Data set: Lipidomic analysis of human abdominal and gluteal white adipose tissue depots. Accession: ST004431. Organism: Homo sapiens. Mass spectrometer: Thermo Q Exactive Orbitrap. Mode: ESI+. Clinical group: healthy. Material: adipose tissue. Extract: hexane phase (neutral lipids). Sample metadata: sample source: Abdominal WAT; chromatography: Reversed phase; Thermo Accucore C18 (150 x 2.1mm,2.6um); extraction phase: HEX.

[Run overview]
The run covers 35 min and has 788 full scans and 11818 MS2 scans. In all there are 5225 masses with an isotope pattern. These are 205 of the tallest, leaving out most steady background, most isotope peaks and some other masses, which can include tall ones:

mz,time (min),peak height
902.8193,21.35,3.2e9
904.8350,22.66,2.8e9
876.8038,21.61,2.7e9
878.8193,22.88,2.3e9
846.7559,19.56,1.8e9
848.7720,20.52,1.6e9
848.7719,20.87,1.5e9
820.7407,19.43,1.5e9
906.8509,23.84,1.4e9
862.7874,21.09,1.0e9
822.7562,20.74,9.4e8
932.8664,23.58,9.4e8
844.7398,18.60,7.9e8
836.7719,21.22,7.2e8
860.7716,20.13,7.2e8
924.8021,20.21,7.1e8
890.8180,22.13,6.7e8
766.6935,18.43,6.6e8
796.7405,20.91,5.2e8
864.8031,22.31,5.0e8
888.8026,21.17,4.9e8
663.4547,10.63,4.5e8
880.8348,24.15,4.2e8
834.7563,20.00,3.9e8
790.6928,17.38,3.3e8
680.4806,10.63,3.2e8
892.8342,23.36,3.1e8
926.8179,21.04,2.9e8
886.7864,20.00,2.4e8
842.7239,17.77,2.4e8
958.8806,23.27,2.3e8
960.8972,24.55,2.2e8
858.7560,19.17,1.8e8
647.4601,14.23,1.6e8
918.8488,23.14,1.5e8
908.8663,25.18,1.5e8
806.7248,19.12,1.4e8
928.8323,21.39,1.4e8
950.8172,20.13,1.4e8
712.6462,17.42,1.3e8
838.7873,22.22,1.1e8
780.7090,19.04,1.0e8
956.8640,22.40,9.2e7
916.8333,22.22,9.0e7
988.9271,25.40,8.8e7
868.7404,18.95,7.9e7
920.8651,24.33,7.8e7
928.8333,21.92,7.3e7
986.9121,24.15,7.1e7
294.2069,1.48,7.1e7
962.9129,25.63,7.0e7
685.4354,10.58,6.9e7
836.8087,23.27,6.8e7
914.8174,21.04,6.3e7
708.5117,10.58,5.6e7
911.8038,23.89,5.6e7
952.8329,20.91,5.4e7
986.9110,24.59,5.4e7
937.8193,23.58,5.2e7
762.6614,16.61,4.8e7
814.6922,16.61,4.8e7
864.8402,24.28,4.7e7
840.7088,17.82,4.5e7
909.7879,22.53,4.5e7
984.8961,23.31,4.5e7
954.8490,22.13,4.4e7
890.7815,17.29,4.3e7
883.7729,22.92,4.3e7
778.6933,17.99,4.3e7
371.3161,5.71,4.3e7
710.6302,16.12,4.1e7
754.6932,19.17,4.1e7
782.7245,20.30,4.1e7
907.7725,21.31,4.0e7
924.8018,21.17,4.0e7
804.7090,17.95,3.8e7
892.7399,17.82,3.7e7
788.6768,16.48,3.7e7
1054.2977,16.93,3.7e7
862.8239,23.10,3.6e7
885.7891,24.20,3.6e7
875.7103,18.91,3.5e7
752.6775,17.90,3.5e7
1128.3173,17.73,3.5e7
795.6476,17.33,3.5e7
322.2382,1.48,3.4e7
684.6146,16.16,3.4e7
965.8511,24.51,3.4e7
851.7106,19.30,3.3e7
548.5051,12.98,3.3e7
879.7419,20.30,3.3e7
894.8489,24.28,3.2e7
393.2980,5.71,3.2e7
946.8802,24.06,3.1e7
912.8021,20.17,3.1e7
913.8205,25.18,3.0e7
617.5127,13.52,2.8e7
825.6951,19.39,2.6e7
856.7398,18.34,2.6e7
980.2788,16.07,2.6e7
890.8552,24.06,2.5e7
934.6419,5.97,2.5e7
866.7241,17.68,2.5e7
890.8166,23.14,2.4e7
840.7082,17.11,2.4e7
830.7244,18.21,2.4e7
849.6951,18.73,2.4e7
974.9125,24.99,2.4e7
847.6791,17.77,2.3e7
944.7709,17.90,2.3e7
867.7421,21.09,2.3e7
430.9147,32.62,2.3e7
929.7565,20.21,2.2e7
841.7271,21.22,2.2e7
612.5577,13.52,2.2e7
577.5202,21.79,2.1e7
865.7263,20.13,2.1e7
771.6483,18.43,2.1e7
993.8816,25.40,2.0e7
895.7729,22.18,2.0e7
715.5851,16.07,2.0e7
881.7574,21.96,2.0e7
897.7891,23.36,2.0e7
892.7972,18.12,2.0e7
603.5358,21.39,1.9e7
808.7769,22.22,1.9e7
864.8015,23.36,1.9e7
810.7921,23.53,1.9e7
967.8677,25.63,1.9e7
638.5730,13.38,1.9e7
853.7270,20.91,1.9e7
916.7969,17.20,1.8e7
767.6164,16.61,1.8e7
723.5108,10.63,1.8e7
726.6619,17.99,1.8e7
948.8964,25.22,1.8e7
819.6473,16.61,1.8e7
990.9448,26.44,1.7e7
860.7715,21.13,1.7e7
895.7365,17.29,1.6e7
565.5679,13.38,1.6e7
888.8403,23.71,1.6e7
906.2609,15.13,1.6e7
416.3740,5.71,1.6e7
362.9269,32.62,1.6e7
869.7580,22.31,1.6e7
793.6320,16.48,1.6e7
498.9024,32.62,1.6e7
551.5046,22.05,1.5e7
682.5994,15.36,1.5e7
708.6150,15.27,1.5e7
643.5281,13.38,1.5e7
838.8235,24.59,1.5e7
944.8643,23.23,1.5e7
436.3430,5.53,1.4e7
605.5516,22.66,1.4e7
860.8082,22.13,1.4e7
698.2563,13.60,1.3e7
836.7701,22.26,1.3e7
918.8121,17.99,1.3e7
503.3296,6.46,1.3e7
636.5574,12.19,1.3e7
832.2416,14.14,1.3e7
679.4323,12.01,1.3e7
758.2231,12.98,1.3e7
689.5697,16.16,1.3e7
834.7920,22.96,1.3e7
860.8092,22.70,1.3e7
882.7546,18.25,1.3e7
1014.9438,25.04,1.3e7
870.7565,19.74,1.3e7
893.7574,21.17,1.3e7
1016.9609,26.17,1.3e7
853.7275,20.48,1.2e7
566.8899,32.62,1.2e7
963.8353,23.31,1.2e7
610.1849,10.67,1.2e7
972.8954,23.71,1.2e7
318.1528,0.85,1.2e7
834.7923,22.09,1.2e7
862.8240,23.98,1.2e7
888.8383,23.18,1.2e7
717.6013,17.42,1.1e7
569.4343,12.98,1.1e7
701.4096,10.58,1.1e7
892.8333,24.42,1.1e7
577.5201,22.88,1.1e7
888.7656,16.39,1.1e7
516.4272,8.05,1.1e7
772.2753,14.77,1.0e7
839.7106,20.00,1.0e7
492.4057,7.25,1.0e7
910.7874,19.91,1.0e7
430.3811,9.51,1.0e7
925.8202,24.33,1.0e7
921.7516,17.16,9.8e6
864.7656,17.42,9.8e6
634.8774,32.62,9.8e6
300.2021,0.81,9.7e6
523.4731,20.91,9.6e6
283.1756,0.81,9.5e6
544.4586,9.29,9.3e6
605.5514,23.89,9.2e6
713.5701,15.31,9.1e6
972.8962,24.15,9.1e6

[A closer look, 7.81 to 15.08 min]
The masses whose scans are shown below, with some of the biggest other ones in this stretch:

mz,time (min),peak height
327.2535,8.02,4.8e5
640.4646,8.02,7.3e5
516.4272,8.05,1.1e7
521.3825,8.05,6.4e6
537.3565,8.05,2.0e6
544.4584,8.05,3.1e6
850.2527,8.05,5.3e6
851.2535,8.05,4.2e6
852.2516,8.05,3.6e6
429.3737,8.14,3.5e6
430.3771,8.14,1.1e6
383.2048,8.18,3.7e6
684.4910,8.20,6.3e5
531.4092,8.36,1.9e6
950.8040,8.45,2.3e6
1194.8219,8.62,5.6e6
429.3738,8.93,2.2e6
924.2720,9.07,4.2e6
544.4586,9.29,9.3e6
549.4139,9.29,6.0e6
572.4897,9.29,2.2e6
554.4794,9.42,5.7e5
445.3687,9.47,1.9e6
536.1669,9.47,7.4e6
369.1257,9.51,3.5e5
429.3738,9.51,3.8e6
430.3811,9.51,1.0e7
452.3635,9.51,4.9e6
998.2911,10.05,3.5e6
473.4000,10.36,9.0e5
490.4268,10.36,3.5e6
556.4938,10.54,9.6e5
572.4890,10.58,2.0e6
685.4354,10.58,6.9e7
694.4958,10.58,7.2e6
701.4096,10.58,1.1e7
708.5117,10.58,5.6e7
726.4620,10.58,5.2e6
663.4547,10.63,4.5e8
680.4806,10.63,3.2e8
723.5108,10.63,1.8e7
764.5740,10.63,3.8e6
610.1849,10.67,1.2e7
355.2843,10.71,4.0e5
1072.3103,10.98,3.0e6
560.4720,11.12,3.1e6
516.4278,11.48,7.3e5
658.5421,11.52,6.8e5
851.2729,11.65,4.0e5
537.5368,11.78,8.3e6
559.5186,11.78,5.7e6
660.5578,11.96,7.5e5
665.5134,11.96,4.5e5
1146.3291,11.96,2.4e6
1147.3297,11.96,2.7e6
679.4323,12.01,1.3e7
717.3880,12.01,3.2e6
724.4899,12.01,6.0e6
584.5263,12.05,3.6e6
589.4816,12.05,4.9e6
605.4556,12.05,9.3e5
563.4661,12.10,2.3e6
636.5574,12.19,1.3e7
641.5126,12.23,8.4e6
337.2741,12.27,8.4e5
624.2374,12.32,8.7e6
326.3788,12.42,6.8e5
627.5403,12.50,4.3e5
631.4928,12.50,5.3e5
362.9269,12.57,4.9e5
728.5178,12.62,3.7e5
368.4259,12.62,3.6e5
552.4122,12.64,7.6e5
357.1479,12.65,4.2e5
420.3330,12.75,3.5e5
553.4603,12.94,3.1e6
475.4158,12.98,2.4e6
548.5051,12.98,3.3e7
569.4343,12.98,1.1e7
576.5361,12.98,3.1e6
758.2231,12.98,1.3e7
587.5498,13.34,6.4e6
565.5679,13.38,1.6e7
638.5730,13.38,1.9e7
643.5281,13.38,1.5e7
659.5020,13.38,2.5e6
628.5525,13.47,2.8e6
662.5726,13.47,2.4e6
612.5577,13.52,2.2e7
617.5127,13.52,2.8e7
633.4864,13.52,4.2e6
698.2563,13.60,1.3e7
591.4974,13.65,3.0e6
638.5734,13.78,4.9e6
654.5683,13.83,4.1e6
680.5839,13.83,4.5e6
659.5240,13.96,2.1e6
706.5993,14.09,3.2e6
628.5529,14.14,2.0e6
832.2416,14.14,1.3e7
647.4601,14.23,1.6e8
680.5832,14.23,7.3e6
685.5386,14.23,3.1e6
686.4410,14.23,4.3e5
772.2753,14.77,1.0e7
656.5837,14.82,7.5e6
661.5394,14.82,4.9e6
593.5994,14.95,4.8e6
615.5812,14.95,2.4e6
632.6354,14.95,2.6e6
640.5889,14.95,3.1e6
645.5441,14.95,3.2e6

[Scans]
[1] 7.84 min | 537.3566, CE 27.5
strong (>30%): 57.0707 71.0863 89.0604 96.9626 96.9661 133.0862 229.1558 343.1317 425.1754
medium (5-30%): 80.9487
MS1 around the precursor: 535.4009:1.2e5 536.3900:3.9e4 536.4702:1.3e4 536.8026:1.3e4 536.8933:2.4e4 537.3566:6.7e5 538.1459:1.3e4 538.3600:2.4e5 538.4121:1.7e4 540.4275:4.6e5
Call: The ion is C29H54KO6+. This ion alone may not settle the call. Some main peaks are unassigned, so the spectrum may be mixed.

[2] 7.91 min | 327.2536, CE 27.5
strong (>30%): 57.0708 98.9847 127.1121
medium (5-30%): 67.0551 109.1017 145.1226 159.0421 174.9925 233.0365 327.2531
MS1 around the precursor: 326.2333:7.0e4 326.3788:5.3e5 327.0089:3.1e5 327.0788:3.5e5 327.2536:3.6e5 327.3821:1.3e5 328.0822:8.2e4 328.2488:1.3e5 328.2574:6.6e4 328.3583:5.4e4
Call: Best ion formula, uncertain: C19H35O4+. This scan alone may not settle the call. (p = 0.78) The spectrum may be mixed.
Peak assignments:
- 57.0708: C4H9+
- 67.0551: C5H7+
- 109.1017: C8H13+
- 127.1121: C8H15O+
- 145.1226: C8H17O2+
- 327.2531: C19H35O4+ (precursor)

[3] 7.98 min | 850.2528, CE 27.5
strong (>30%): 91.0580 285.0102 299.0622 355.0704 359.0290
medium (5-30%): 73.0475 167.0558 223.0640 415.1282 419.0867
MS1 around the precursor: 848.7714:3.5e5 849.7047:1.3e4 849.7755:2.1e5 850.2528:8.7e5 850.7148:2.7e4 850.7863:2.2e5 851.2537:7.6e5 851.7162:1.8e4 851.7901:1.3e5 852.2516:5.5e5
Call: Likely siloxane background ion. (p = 0.95)

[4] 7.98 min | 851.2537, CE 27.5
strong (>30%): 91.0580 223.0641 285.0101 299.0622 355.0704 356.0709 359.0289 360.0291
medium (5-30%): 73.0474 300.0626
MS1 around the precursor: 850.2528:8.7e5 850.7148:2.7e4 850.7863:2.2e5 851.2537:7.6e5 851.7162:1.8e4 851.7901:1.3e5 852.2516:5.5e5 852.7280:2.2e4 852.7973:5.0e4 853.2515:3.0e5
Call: No confident formula. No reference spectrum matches.

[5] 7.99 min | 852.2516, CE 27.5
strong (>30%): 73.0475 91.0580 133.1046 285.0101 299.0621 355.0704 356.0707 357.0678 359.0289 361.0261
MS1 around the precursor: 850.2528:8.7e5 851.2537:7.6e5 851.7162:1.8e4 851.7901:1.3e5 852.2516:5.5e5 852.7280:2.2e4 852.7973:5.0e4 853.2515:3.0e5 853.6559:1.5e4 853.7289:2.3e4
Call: Likely siloxane background ion. This scan alone may not settle the call. (p = 0.93)

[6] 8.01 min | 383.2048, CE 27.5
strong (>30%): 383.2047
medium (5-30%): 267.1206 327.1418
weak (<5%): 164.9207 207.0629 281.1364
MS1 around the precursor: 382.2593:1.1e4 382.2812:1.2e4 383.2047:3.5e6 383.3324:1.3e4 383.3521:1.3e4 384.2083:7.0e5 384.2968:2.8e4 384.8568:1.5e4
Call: [M+Na]+ of C18H32O7, probably Tributyl citrate, CCCCOC(=O)CC(O)(CC(=O)OCCCC)C(=O)OCCCC. (p = 0.89). Class: Carboxylic acids and derivatives.
Peak assignments:
- 207.0629: C9H12NaO4+
- 281.1364: C13H22NaO5+
- 327.1418: C14H24NaO7+
- 383.2047: C18H32NaO7+ (precursor)
Structure candidates for C18H32O7 [M+Na]+, most likely first:
- Tributyl citrate, CCCCOC(=O)CC(O)(CC(=O)OCCCC)C(=O)OCCCC 0.89
- tris(2-methylpropyl) 2-hydroxypropane-1,2,3-tricarboxylate, CC(C)COC(=O)CC(O)(CC(=O)OCC(C)C)C(=O)OCC(C)C 0.06
- not listed 0.05

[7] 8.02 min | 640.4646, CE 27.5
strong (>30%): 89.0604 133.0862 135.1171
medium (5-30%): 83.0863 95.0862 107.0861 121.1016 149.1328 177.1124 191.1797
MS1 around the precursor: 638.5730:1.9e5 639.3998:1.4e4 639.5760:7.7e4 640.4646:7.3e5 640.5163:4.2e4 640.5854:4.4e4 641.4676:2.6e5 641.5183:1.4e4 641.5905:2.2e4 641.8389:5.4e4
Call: Best ion formula, uncertain: C32H66NO11+. This spectrum alone may not be enough to confirm it. (p = 0.79).
Peak assignments:
- 83.0863: C6H11+
- 89.0604: C4H9O2+
- 95.0862: C7H11+
- 107.0861: C8H11+
- 133.0862: C6H13O3+
- 177.1124: C8H17O4+
- 191.1797: C14H23+

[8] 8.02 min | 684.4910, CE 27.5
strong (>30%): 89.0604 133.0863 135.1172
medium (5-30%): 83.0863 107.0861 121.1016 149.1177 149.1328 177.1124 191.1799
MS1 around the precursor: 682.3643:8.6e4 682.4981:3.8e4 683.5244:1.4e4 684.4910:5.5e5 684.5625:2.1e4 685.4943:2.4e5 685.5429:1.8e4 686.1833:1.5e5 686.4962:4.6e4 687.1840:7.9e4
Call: Likely formula C34H66O12 ([M+NH4]+, ion C34H70NO12+). (p = 0.70).
Peak assignments:
- 83.0863: C6H11+
- 89.0604: C4H9O2+
- 107.0861: C8H11+
- 133.0863: C6H13O3+
- 177.1124: C8H17O4+
- 191.1799: C14H23+
Structure candidates for C34H66O12 [M+NH4]+, most likely first:
- CC(C)CC(C)(C#CC(C)(CC(C)C)OCCOCCOCCOCCOCCO)OCCOCCOCCOCCOCCO 0.35
- not listed 0.65

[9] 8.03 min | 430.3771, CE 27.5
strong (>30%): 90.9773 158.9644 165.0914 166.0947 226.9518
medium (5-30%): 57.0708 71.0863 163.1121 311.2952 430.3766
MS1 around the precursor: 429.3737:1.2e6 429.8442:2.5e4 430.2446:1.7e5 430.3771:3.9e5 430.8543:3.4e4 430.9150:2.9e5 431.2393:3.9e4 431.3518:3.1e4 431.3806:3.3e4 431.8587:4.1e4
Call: Best ion formula, uncertain: C29H49O2+. What was isolated is the M+1 isotope of that ion.

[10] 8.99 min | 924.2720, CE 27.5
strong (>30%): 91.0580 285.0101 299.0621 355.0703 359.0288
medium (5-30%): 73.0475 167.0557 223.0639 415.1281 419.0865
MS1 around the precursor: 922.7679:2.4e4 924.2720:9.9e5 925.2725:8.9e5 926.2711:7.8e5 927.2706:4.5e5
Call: Likely siloxane background ion. (p = 0.95)

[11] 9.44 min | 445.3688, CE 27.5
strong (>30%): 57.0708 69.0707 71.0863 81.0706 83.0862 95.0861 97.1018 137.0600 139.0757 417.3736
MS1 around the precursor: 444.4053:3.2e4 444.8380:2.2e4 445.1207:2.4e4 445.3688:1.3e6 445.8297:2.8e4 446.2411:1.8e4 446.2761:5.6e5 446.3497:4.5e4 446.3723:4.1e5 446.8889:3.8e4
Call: The ion is C29H49O3+. (p = 0.98).
Peak assignments:
- 57.0708: C4H9+
- 69.0707: C5H9+
- 71.0863: C5H11+
- 81.0706: C6H9+
- 83.0862: C6H11+
- 95.0861: C7H11+
- 97.1018: C7H13+
- 137.0600: C8H9O2+
- 139.0757: C8H11O2+
- 417.3736: C28H49O2+
Structure candidates for C29H48O3 [M+H]+, most likely first:
- CC(=CC(=O)c1c(C)c(O)c(C)c(C)c1O)CCCC(C)CCCC(C)CCCC(C)C 0.06
- CC(=CCC1=C(C)C(=O)C2(C)OC2(C)C1=O)CCCC(C)CCCC(C)CCCC(C)C 0.03
- Cc1c(C)c2c(c(C=O)c1O)CCC(C)(CCCC(C)CCCC(C)CCCC(C)C)O2 0.03
- Cc1cc2c(c(C)c1O)C(=O)CC(C)(CCCC(C)CCCC(C)CCCCC(C)C)O2 (in silico) 0.03
- not listed 0.85

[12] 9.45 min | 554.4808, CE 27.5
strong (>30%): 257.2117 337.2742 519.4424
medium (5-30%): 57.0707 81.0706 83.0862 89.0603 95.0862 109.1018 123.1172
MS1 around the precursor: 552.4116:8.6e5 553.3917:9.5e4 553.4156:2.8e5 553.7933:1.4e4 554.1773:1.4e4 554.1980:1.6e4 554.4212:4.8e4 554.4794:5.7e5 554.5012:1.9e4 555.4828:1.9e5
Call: diacylglycerol; DG 12:0_18:2; C33H60O5; [M+NH4]+. Chain lengths come from the fragments; sn-positions and double-bond positions are open.
Peak assignments:
- 57.0707: C4H9+
- 81.0706: C6H9+
- 83.0862: C6H11+
- 95.0862: C7H11+
- 109.1018: C8H13+
- 257.2117: C15H29O3+
- 337.2742: C21H37O3+
- 519.4424: C33H59O4+

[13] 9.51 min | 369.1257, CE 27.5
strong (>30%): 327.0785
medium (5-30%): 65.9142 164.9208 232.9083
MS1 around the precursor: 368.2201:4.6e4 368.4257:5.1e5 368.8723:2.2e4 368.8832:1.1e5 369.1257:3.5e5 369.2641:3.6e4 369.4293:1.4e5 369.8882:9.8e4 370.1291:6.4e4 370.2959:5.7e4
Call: Likely formula C21H21O4P ([M+H]+, ion C21H22O4P+). (p = 0.97). Class: Organic phosphoric acids and derivatives.
Peak assignments:
- 327.0785: C18H16O4P+
Structure candidates for C21H21O4P [M+H]+, most likely first:
- 2-Isopropylphenyl diphenyl phosphate, CC(C)c1ccccc1OP(=O)(Oc1ccccc1)Oc1ccccc1 0.24
- diphenyl (4-propan-2-ylphenyl) phosphate, CC(C)c1ccc(OP(=O)(Oc2ccccc2)Oc2ccccc2)cc1 0.07
- not listed 0.69

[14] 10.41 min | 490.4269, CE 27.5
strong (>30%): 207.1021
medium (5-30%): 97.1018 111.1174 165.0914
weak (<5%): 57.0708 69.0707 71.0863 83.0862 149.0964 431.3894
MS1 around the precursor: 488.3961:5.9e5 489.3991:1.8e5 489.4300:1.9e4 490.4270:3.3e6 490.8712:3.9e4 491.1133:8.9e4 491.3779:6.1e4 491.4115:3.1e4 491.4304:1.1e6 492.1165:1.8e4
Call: Putatively alpha-TOCHOPHERYL ACETATE (C31H52O3, [M+NH4]+): CC(=O)Oc1c(C)c(C)c2c(c1C)CCC(C)(CCCC(C)CCCC(C)CCCC(C)C)O2 Chain isomers are possible. (Lipids and lipid-like molecules / Prenol lipids).
Peak assignments:
- 57.0708: C4H9+
- 69.0707: C5H9+
- 71.0863: C5H11+
- 83.0862: C6H11+
- 97.1018: C7H13+
- 111.1174: C8H15+
- 149.0964: C10H13O+
- 165.0914: C10H13O2+
- 207.1021: C12H15O3+
- 431.3894: C29H51O2+

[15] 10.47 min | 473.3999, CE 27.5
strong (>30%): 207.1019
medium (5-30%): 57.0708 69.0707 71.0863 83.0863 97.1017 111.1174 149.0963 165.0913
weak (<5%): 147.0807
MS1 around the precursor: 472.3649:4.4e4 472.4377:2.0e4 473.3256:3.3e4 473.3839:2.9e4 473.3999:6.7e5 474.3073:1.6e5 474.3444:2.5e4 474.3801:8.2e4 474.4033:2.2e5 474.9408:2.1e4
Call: Appears at about the same time as scan 14, and together they fit one molecule, C31H52O3, as [M+NH4]+ there and [M+H]+ here. C31H52O3, seen as [M+H]+. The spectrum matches alpha-TOCHOPHERYL ACETATE, CC(=O)Oc1c(C)c(C)c2c(c1C)CCC(C)(CCCC(C)CCCC(C)CCCC(C)C)O2 (MSI level 2). Chain, branch and double-bond positions are not determined.
Peak assignments:
- 57.0708: C4H9+
- 69.0707: C5H9+
- 71.0863: C5H11+
- 83.0863: C6H11+
- 97.1017: C7H13+
- 111.1174: C8H15+
- 147.0807: C10H11O+
- 149.0963: C10H13O+
- 165.0913: C10H13O2+
- 207.1019: C12H15O3+

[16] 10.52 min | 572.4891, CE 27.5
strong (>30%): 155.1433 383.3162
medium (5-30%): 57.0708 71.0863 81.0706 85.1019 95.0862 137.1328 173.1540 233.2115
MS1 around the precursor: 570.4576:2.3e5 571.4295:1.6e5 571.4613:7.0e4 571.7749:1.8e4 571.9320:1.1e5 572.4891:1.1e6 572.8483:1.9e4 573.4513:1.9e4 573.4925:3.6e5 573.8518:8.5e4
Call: Lipid: TG 30:0 (C33H62O6, [M+NH4]+).
Peak assignments:
- 57.0708: C4H9+
- 71.0863: C5H11+
- 81.0706: C6H9+
- 85.1019: C6H13+
- 95.0862: C7H11+
- 137.1328: C10H17+
- 155.1433: C10H19O+
- 173.1540: C10H21O2+
- 233.2115: C13H29O3+
- 383.3162: C23H43O4+

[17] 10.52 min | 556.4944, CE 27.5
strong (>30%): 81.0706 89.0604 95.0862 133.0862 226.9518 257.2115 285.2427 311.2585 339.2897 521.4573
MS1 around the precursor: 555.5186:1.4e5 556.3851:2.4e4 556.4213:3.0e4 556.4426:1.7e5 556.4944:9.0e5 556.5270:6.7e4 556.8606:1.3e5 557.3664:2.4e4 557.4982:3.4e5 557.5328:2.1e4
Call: Level 3: DG 30:1 | C33H62O5 | [M+NH4]+.
Peak assignments:
- 81.0706: C6H9+
- 95.0862: C7H11+
- 257.2115: C15H29O3+
- 285.2427: C17H33O3+
- 311.2585: C19H35O3+
- 521.4573: C33H61O4+

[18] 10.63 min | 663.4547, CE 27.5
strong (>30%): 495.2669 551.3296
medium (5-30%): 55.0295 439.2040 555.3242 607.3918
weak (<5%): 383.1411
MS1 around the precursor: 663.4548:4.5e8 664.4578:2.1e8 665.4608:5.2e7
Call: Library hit: Tris(2,4-di-tert-butylphenyl)phosphate; C42H63O4P; [M+H]+; CC(C)(C)c1ccc(OP(=O)(Oc2ccc(C(C)(C)C)cc2C(C)(C)C)Oc2ccc(C(C)(C)C)cc2C(C)(C)C)c(C(C)(C)C)c1. Belongs to Organic acids and derivatives / Organic phosphoric acids and derivatives.
Peak assignments:
- 383.1411: C22H24O4P+
- 439.2040: C26H32O4P+
- 495.2669: C30H40O4P+
- 551.3296: C34H48O4P+
- 607.3918: C38H56O4P+

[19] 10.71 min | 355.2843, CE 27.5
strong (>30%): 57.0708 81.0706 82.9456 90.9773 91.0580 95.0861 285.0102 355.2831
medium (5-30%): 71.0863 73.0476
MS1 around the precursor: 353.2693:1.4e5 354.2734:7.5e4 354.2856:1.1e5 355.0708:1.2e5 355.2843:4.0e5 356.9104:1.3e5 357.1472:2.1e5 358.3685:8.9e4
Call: The ion is C21H39O4+. May be an in-source fragment. (p = 1.00).
Peak assignments:
- 57.0708: C4H9+
- 71.0863: C5H11+
- 81.0706: C6H9+
- 95.0861: C7H11+
- 355.2831: C21H39O4+ (precursor)

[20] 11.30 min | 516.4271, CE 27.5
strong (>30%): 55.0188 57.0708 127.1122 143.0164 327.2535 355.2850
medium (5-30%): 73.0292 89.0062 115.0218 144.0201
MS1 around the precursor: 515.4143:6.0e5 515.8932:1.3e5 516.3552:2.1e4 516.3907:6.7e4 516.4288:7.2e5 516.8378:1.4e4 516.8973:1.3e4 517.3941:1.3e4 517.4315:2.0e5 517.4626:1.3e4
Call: Best ion formula, uncertain: C29H58NO6+.
Peak assignments:
- 55.0188: C3H3O+
- 57.0708: C4H9+
- 73.0292: C3H5O2+
- 127.1122: C8H15O+
- 327.2535: C19H35O4+
- 355.2850: C21H39O4+

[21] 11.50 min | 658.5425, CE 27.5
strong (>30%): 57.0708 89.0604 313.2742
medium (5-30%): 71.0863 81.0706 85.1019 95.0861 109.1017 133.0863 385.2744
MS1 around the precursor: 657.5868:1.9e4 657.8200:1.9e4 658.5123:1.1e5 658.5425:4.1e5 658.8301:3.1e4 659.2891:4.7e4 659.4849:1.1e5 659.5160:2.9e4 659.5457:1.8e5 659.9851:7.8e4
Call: Likely formula C41H68O5 ([M+NH4]+, ion C41H72NO5+). (p = 0.97). Class: Glycerolipids.
Peak assignments:
- 57.0708: C4H9+
- 71.0863: C5H11+
- 81.0706: C6H9+
- 85.1019: C6H13+
- 95.0861: C7H11+
- 109.1017: C8H13+
- 313.2742: C19H37O3+
- 385.2744: C25H37O3+

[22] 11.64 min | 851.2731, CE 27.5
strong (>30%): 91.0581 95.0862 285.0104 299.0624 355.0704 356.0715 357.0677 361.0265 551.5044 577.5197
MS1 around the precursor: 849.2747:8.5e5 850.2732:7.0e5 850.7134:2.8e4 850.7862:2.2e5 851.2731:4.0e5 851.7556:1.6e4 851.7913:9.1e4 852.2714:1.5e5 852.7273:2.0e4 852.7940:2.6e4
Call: Low-mass fragments fit 95.0862 C7H11+. No confident formula. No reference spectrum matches.

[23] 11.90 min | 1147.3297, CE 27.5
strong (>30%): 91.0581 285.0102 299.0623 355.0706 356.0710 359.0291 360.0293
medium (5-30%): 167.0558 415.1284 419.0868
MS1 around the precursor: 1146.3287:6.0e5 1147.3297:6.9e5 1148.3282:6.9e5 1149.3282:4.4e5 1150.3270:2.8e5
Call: Likely siloxane background ion. (p = 0.95)

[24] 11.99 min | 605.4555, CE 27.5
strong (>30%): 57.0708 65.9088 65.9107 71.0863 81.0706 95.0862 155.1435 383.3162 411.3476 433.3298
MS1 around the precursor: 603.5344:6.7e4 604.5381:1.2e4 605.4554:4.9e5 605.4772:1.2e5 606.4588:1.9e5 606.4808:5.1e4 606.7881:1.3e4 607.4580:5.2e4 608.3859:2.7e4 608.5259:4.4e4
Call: The ion is C35H66KO5+. (p = 0.92). Class: Glycerolipids. This ion alone may not settle the call.
Peak assignments:
- 57.0708: C4H9+
- 71.0863: C5H11+
- 81.0706: C6H9+
- 95.0862: C7H11+
- 155.1435: C10H19O+
- 383.3162: C23H43O4+
- 411.3476: C25H47O4+

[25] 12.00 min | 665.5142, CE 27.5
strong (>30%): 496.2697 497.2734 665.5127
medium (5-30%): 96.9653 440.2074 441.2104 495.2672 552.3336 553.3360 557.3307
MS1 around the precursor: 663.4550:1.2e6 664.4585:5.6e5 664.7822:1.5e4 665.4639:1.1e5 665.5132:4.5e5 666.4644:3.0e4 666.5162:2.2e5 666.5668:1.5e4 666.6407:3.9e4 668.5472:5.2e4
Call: The ion is C41H70NaO5+. This ion alone may not settle the call. Some main peaks are unassigned, so the spectrum may be mixed.

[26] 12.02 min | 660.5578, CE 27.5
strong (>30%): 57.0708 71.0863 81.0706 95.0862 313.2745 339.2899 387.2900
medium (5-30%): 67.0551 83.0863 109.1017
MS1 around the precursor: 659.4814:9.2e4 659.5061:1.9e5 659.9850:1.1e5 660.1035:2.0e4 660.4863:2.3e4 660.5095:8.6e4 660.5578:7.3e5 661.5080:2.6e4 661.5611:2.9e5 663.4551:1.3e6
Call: Best ion formula, uncertain: C41H74NO5+.
Peak assignments:
- 57.0708: C4H9+
- 67.0551: C5H7+
- 71.0863: C5H11+
- 81.0706: C6H9+
- 83.0863: C6H11+
- 95.0862: C7H11+
- 109.1017: C8H13+
- 313.2745: C19H37O3+
- 339.2899: C21H39O3+
- 387.2900: C25H39O3+

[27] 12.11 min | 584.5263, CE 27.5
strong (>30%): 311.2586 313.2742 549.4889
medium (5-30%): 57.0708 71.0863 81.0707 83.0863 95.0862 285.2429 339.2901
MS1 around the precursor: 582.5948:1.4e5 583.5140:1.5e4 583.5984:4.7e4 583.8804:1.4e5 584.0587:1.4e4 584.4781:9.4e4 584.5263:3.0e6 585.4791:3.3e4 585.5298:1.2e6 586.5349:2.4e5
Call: Appears at about the same time as scan 24, and together they fit one molecule, C35H66O5, as [M+K]+ there and [M+NH4]+ here. Level 3: DG 16:0_16:1 | C35H66O5 | [M+NH4]+. Chain lengths come from the fragments; sn-positions and double-bond positions are open.
Peak assignments:
- 57.0708: C4H9+
- 71.0863: C5H11+
- 81.0707: C6H9+
- 83.0863: C6H11+
- 95.0862: C7H11+
- 285.2429: C17H33O3+
- 311.2586: C19H35O3+
- 313.2742: C19H37O3+
- 339.2901: C21H39O3+
- 549.4889: C35H65O4+

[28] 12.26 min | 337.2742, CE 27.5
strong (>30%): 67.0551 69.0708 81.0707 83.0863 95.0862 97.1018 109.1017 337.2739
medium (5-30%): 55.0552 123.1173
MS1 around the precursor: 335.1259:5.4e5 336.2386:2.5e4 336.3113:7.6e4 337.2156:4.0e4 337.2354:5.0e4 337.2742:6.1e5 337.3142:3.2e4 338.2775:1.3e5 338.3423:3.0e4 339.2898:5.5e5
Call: The ion is C21H37O3+. (p = 1.00).
Peak assignments:
- 55.0552: C4H7+
- 67.0551: C5H7+
- 69.0708: C5H9+
- 81.0707: C6H9+
- 83.0863: C6H11+
- 95.0862: C7H11+
- 97.1018: C7H13+
- 109.1017: C8H13+
- 337.2739: C21H37O3+ (precursor)

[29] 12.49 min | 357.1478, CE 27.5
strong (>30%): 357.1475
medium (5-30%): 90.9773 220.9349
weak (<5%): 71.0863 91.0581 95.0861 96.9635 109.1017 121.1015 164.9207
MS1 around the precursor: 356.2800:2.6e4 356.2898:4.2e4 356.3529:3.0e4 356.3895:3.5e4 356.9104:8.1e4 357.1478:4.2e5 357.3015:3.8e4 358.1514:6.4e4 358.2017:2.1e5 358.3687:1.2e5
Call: Low-mass fragments fit 109.1017 C8H13+, 95.0861 C7H11+, 71.0863 C5H11+. No confident formula. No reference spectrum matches.

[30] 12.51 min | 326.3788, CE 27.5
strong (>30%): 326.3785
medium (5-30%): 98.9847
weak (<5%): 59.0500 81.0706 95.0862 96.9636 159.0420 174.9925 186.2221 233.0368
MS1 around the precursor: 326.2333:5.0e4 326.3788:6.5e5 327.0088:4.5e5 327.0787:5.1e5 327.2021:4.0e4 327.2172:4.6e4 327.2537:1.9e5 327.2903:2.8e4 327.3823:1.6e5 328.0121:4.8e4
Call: Best ion formula, uncertain: C22H48N+.

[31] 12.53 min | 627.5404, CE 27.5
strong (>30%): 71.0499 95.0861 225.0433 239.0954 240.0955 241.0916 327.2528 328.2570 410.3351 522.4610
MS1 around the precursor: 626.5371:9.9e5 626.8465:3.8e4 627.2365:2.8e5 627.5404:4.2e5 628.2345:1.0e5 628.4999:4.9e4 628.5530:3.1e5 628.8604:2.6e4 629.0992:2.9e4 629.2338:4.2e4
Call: Best ion formula, uncertain: C37H72NO6+. What was isolated is the M+1 isotope of that ion.

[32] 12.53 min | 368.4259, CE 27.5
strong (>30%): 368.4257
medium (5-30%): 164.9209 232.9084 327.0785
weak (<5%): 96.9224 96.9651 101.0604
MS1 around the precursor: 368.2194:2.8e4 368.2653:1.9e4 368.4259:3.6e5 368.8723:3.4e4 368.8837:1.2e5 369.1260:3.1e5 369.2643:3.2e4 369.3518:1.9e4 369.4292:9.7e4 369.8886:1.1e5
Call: Best ion formula, uncertain: C25H54N+.

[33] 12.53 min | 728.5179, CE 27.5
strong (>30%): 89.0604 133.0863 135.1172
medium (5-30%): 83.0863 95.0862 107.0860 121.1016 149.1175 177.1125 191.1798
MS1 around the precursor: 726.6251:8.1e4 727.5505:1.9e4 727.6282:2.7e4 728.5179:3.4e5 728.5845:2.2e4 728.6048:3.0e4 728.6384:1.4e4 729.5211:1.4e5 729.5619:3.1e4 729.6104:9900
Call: Best ion formula, uncertain: C36H74NO13+. This spectrum alone may not be enough to confirm it. (p = 0.81).
Peak assignments:
- 83.0863: C6H11+
- 89.0604: C4H9O2+
- 95.0862: C7H11+
- 107.0860: C8H11+
- 133.0863: C6H13O3+
- 177.1125: C8H17O4+
- 191.1798: C14H23+
Structure candidates for C36H70O13 [M+NH4]+, most likely first:
- CCCCCCCCCC(=O)OCCOCCOCCOCCOCCOCCOCCOCCOCCOCCOC(=O)CCCCC 0.12
- CCCCC(CC)C(=O)OCCOCCOCCOCCOCCOCCOCCOCCOCCOCCOC(=O)C(CC)CCCC 0.08
- CCCCCCCC(=O)OCCOCCOCCOCCOCCOCCOCCOCCOCCOCCOC(=O)C(CC)CCCC 0.04
- not listed 0.76

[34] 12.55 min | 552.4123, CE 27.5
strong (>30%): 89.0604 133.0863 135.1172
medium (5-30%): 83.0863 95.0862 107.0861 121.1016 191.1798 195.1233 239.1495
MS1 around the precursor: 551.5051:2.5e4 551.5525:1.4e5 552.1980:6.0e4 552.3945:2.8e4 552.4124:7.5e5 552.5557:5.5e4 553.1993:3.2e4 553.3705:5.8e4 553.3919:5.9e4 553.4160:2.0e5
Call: Best ion formula, uncertain: C28H58NO9+. (p = 0.64).
Peak assignments:
- 83.0863: C6H11+
- 89.0604: C4H9O2+
- 95.0862: C7H11+
- 107.0861: C8H11+
- 133.0863: C6H13O3+
- 191.1798: C14H23+
- 195.1233: C8H19O5+
- 239.1495: C10H23O6+

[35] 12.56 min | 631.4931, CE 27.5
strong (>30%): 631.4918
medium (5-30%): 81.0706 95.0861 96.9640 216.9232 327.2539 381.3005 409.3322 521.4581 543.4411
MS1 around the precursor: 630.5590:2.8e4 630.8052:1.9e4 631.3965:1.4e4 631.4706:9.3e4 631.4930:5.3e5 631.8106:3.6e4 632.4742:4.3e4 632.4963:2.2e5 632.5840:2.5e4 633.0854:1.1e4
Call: Likely formula C37H68O6 ([M+Na]+, ion C37H68NaO6+). (p = 0.80). Class: Glycerolipids. This scan alone may not settle the call.
Peak assignments:
- 81.0706: C6H9+
- 95.0861: C7H11+
- 327.2539: C19H35O4+
- 543.4411: C33H60NaO4+
- 631.4918: C37H68NaO6+ (precursor)

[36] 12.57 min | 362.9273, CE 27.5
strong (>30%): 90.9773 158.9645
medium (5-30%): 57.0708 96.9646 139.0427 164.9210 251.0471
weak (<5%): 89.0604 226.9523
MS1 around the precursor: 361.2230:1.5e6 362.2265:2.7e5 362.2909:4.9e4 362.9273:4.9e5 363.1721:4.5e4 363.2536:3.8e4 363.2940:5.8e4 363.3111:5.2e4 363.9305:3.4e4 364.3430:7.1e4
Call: Likely salt cluster ion. (p = 0.94)

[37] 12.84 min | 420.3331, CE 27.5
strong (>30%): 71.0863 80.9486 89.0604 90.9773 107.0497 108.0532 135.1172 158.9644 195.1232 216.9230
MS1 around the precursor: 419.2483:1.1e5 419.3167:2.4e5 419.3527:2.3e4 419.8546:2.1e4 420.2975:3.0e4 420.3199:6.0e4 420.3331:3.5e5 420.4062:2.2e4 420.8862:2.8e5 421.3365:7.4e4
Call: Best ion formula, uncertain: C22H46NO6+. (p = 0.58).
Peak assignments:
- 71.0863: C5H11+
- 107.0497: C7H7O+
- 195.1232: C8H19O5+

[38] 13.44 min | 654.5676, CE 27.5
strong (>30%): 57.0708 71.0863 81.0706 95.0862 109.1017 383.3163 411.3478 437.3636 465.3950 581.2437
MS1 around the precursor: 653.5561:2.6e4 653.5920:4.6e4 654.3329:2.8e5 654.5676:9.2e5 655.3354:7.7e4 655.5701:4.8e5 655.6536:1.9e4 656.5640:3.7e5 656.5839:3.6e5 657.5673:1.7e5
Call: Lipid: TG 36:1 (C39H72O6, [M+NH4]+).
Peak assignments:
- 57.0708: C4H9+
- 71.0863: C5H11+
- 81.0706: C6H9+
- 95.0862: C7H11+
- 109.1017: C8H13+
- 383.3163: C23H43O4+
- 411.3478: C25H47O4+
- 437.3636: C27H49O4+
- 465.3950: C29H53O4+

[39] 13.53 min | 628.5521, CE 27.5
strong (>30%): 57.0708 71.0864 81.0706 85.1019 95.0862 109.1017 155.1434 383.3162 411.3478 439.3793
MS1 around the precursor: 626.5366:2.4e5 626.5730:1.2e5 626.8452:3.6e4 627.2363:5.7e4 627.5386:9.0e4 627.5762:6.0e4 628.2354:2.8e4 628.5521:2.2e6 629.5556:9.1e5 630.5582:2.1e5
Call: [M+NH4]+ of TG 34:0, C37H70O6 (rule-based lipid annotation).
Peak assignments:
- 57.0708: C4H9+
- 71.0864: C5H11+
- 81.0706: C6H9+
- 85.1019: C6H13+
- 95.0862: C7H11+
- 109.1017: C8H13+
- 155.1434: C10H19O+
- 383.3162: C23H43O4+
- 411.3478: C25H47O4+
- 439.3793: C27H51O4+

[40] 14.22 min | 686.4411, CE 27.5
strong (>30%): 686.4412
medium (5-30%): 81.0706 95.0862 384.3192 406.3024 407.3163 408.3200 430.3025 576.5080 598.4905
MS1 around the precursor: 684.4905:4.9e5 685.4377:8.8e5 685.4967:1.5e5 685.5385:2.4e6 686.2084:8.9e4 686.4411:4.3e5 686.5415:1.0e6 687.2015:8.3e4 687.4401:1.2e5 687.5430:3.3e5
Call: Low-mass fragments fit 95.0862 C7H11+, 81.0706 C6H9+. No confident formula. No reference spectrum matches. The spectrum may be mixed.

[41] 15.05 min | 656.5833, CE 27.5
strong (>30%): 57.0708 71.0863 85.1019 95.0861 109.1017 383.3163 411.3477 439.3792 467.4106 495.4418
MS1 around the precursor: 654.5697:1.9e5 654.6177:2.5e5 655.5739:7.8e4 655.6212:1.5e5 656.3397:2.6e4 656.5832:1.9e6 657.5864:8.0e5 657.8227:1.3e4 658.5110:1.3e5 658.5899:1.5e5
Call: Level 3: TG 36:0 | C39H74O6 | [M+NH4]+.
Peak assignments:
- 57.0708: C4H9+
- 71.0863: C5H11+
- 85.1019: C6H13+
- 95.0861: C7H11+
- 109.1017: C8H13+
- 383.3163: C23H43O4+
- 411.3477: C25H47O4+
- 439.3792: C27H51O4+
- 467.4106: C29H55O4+
- 495.4418: C31H59O4+

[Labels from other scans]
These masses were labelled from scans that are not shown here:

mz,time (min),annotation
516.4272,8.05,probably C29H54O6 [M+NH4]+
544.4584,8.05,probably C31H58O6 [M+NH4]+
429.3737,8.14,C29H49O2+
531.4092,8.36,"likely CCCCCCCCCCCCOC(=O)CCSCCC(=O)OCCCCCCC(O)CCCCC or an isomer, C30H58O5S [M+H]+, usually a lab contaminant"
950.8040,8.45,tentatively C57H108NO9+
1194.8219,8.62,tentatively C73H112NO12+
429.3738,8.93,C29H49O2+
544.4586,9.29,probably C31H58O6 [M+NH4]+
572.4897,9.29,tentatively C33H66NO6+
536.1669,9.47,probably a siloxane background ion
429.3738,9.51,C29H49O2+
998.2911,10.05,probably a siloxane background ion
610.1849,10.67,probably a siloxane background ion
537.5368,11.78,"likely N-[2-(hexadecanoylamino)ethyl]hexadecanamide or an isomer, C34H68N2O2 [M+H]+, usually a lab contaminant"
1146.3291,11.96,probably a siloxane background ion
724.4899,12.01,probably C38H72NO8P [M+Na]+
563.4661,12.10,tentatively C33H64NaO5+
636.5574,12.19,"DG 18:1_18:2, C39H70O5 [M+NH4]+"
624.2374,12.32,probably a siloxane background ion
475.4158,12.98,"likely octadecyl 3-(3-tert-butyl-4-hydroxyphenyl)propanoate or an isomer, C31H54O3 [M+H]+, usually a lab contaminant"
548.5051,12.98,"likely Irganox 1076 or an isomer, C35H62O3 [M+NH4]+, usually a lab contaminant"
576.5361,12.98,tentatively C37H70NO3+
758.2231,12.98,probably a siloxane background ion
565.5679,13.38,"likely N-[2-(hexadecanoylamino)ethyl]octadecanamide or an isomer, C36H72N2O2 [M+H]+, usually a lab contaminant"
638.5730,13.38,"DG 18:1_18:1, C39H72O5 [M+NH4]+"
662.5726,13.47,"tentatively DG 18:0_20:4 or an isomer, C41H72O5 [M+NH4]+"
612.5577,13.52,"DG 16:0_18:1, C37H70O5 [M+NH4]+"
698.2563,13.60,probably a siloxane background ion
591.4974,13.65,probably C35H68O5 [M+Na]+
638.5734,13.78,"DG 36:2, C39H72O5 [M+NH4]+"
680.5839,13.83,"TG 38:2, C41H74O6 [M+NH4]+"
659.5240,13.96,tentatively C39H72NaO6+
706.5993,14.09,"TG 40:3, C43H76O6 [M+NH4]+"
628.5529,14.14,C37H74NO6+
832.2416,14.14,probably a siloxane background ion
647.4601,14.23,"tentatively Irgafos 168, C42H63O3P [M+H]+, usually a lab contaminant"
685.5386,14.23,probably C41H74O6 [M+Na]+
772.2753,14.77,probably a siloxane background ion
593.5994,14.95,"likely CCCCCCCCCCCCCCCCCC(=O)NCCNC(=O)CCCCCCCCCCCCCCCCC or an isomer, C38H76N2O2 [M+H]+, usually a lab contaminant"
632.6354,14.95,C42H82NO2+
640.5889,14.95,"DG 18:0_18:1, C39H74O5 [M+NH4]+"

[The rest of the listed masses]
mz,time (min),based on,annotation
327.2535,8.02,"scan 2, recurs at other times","tentatively C19H35O4+ (the spectrum may be mixed) (perhaps background, or a peak's tail)"
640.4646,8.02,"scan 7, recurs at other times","tentatively C32H66NO11+ (perhaps background, or a peak's tail)"
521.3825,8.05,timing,probably [M+Na]+ of the molecule that gives 516.4272 (C29H54O6)
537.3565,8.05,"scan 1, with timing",probably [M+K]+ of the molecule that gives 516.4272 (C29H54O6)
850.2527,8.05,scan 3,probably a siloxane background ion
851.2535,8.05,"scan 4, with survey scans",probably an isotope peak of 850.2527
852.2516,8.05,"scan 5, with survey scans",probably an isotope peak of 850.2527
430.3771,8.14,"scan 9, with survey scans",probably an isotope peak of 429.3737
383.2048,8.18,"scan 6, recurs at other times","likely Tributyl citrate, C18H32O7 [M+Na]+, usually a lab contaminant (perhaps background, or a peak's tail)"
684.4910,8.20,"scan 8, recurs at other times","probably C34H66O12 [M+NH4]+ (perhaps background, or a peak's tail)"
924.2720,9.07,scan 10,probably a siloxane background ion
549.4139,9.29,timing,probably [M+Na]+ of the molecule that gives 544.4586 (C31H58O6)
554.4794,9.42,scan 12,"DG 12:0_18:2, C33H60O5 [M+NH4]+"
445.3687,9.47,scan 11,C29H49O3+
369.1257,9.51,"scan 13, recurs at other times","probably C21H21O4P [M+H]+ (perhaps background, or a peak's tail)"
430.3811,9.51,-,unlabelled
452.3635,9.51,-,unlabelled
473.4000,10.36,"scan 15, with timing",probably [M+H]+ of the molecule that gives 490.4268 (putatively alpha-TOCHOPHERYL ACETATE or an isomer)
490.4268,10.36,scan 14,"putatively alpha-TOCHOPHERYL ACETATE or an isomer, C31H52O3 [M+NH4]+"
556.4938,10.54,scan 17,"DG 30:1, C33H62O5 [M+NH4]+"
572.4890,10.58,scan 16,"TG 30:0, C33H62O6 [M+NH4]+"
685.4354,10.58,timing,"probably [M+Na]+ of the molecule that gives 663.4547 (putatively Tris(2,4-di-tert-butylphenyl)phosphate), usually a lab contaminant"
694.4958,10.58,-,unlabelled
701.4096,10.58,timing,"probably [M+K]+ of the molecule that gives 663.4547 (putatively Tris(2,4-di-tert-butylphenyl)phosphate), usually a lab contaminant"
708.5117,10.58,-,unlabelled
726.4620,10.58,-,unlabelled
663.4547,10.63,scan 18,"putatively Tris(2,4-di-tert-butylphenyl)phosphate, C42H63O4P [M+H]+, usually a lab contaminant"
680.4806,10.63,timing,"probably [M+NH4]+ of the molecule that gives 663.4547 (putatively Tris(2,4-di-tert-butylphenyl)phosphate), usually a lab contaminant"
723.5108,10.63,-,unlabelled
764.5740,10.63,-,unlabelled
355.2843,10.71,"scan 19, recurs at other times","C21H39O4+ (perhaps background, or a peak's tail)"
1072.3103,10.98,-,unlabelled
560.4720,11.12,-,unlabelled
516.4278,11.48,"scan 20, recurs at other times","tentatively C29H58NO6+ (perhaps background, or a peak's tail)"
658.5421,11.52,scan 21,probably C41H68O5 [M+NH4]+
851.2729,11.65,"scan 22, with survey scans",probably an isotope peak of 848.2739
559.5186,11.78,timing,"probably [M+Na]+ of the molecule that gives 537.5368 (likely N-[2-(hexadecanoylamino)ethyl]hexadecanamide or an isomer), usually a lab contaminant"
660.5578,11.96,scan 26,tentatively C41H74NO5+
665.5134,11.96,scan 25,probably C41H70NaO5+ (the spectrum may be mixed)
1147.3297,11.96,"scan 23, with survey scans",probably an isotope peak of 1146.3291
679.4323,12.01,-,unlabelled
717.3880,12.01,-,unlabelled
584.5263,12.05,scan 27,"DG 16:0_16:1, C35H66O5 [M+NH4]+"
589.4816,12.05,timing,probably [M+Na]+ of the molecule that gives 584.5263 (DG 16:0_16:1)
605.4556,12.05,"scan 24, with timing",probably [M+K]+ of the molecule that gives 584.5263 (DG 16:0_16:1)
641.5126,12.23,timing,probably [M+Na]+ of the molecule that gives 636.5574 (DG 18:1_18:2)
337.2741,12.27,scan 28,C21H37O3+
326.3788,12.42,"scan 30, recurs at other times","tentatively C22H48N+ (perhaps background, or a peak's tail)"
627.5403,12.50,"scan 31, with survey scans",probably an isotope peak of 626.5370
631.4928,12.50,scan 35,probably C37H68O6 [M+Na]+
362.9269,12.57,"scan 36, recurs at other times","probably a salt cluster ion (perhaps background, or a peak's tail)"
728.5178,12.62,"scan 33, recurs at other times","tentatively C36H74NO13+ (perhaps background, or a peak's tail)"
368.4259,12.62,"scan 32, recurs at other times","tentatively C25H54N+ (perhaps background, or a peak's tail)"
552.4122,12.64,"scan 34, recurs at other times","tentatively C28H58NO9+ (perhaps background, or a peak's tail)"
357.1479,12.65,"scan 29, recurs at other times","unlabelled (perhaps background, or a peak's tail)"
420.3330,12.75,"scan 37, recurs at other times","tentatively C22H46NO6+ (perhaps background, or a peak's tail)"
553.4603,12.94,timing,"probably [M+Na]+ of the molecule that gives 548.5051 (likely Irganox 1076 or an isomer), usually a lab contaminant"
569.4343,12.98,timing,"probably [M+K]+ of the molecule that gives 548.5051 (likely Irganox 1076 or an isomer), usually a lab contaminant"
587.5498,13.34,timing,"probably [M+Na]+ of the molecule that gives 565.5679 (likely N-[2-(hexadecanoylamino)ethyl]octadecanamide or an isomer), usually a lab contaminant"
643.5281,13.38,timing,probably [M+Na]+ of the molecule that gives 638.5730 (DG 18:1_18:1)
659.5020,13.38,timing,probably [M+K]+ of the molecule that gives 638.5730 (DG 18:1_18:1)
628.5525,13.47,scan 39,"TG 34:0, C37H70O6 [M+NH4]+"
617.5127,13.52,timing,probably [M+Na]+ of the molecule that gives 612.5577 (DG 16:0_18:1)
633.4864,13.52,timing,probably [M+K]+ of the molecule that gives 612.5577 (DG 16:0_18:1)
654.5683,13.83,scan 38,"TG 36:1, C39H72O6 [M+NH4]+"
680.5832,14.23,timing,probably [M+NH4]+ of the molecule that gives 685.5386 (C41H74O6)
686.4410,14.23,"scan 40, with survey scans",probably an isotope peak of 685.4376
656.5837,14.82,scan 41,"TG 36:0, C39H74O6 [M+NH4]+"
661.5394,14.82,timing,probably [M+Na]+ of the molecule that gives 656.5837 (TG 36:0)
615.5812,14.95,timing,"probably [M+Na]+ of the molecule that gives 593.5994 (C38H76N2O2), usually a lab contaminant"
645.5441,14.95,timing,probably [M+Na]+ of the molecule that gives 640.5889 (DG 18:0_18:1)

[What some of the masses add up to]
- At 8.05 min, 3 masses probably come from one molecule, C29H54O6: 516.4272 [M+NH4]+, 521.3825 [M+Na]+ and 537.3565 [M+K]+.
- At 9.29 min, 2 masses probably come from one molecule, C31H58O6: 544.4586 [M+NH4]+ and 549.4139 [M+Na]+.
- At 10.36 min, 2 masses probably come from one molecule, putatively alpha-TOCHOPHERYL ACETATE or an isomer (C31H52O3): 490.4268 [M+NH4]+ and 473.4000 [M+H]+.
- At 10.63 min, 4 masses probably come from one molecule, putatively Tris(2,4-di-tert-butylphenyl)phosphate (C42H63O4P), usually a lab contaminant: 663.4547 [M+H]+, 685.4354 [M+Na]+, 680.4806 [M+NH4]+ and 701.4096 [M+K]+.
- At 11.78 min, 2 masses probably come from one molecule, likely N-[2-(hexadecanoylamino)ethyl]hexadecanamide or an isomer (C34H68N2O2), usually a lab contaminant: 537.5368 [M+H]+ and 559.5186 [M+Na]+.
- At 12.05 min, 3 masses probably come from one molecule, DG 16:0_16:1 (C35H66O5): 584.5263 [M+NH4]+, 589.4816 [M+Na]+ and 605.4556 [M+K]+.
- At 12.19 min, 2 masses probably come from one molecule, DG 18:1_18:2 (C39H70O5): 636.5574 [M+NH4]+ and 641.5126 [M+Na]+.
- At 12.98 min, 3 masses probably come from one molecule, likely Irganox 1076 or an isomer (C35H62O3), usually a lab contaminant: 548.5051 [M+NH4]+, 553.4603 [M+Na]+ and 569.4343 [M+K]+.
- At 13.38 min, 3 masses probably come from one molecule, DG 18:1_18:1 (C39H72O5): 638.5730 [M+NH4]+, 643.5281 [M+Na]+ and 659.5020 [M+K]+.
- At 13.38 min, 2 masses probably come from one molecule, likely N-[2-(hexadecanoylamino)ethyl]octadecanamide or an isomer (C36H72N2O2), usually a lab contaminant: 565.5679 [M+H]+ and 587.5498 [M+Na]+.
- At 13.52 min, 3 masses probably come from one molecule, DG 16:0_18:1 (C37H70O5): 612.5577 [M+NH4]+, 617.5127 [M+Na]+ and 633.4864 [M+K]+.
- At 14.23 min, 2 masses probably come from one molecule, C41H74O6: 685.5386 [M+Na]+ and 680.5832 [M+NH4]+.
- At 14.82 min, 2 masses probably come from one molecule, TG 36:0 (C39H74O6): 656.5837 [M+NH4]+ and 661.5394 [M+Na]+.
- At 14.95 min, 2 masses probably come from one molecule, likely CCCCCCCCCCCCCCCCCC(=O)NCCNC(=O)CCCCCCCCCCCCCCCCC or an isomer (C38H76N2O2), usually a lab contaminant: 593.5994 [M+H]+ and 615.5812 [M+Na]+.
- At 14.95 min, 2 masses probably come from one molecule, DG 18:0_18:1 (C39H74O5): 640.5889 [M+NH4]+ and 645.5441 [M+Na]+.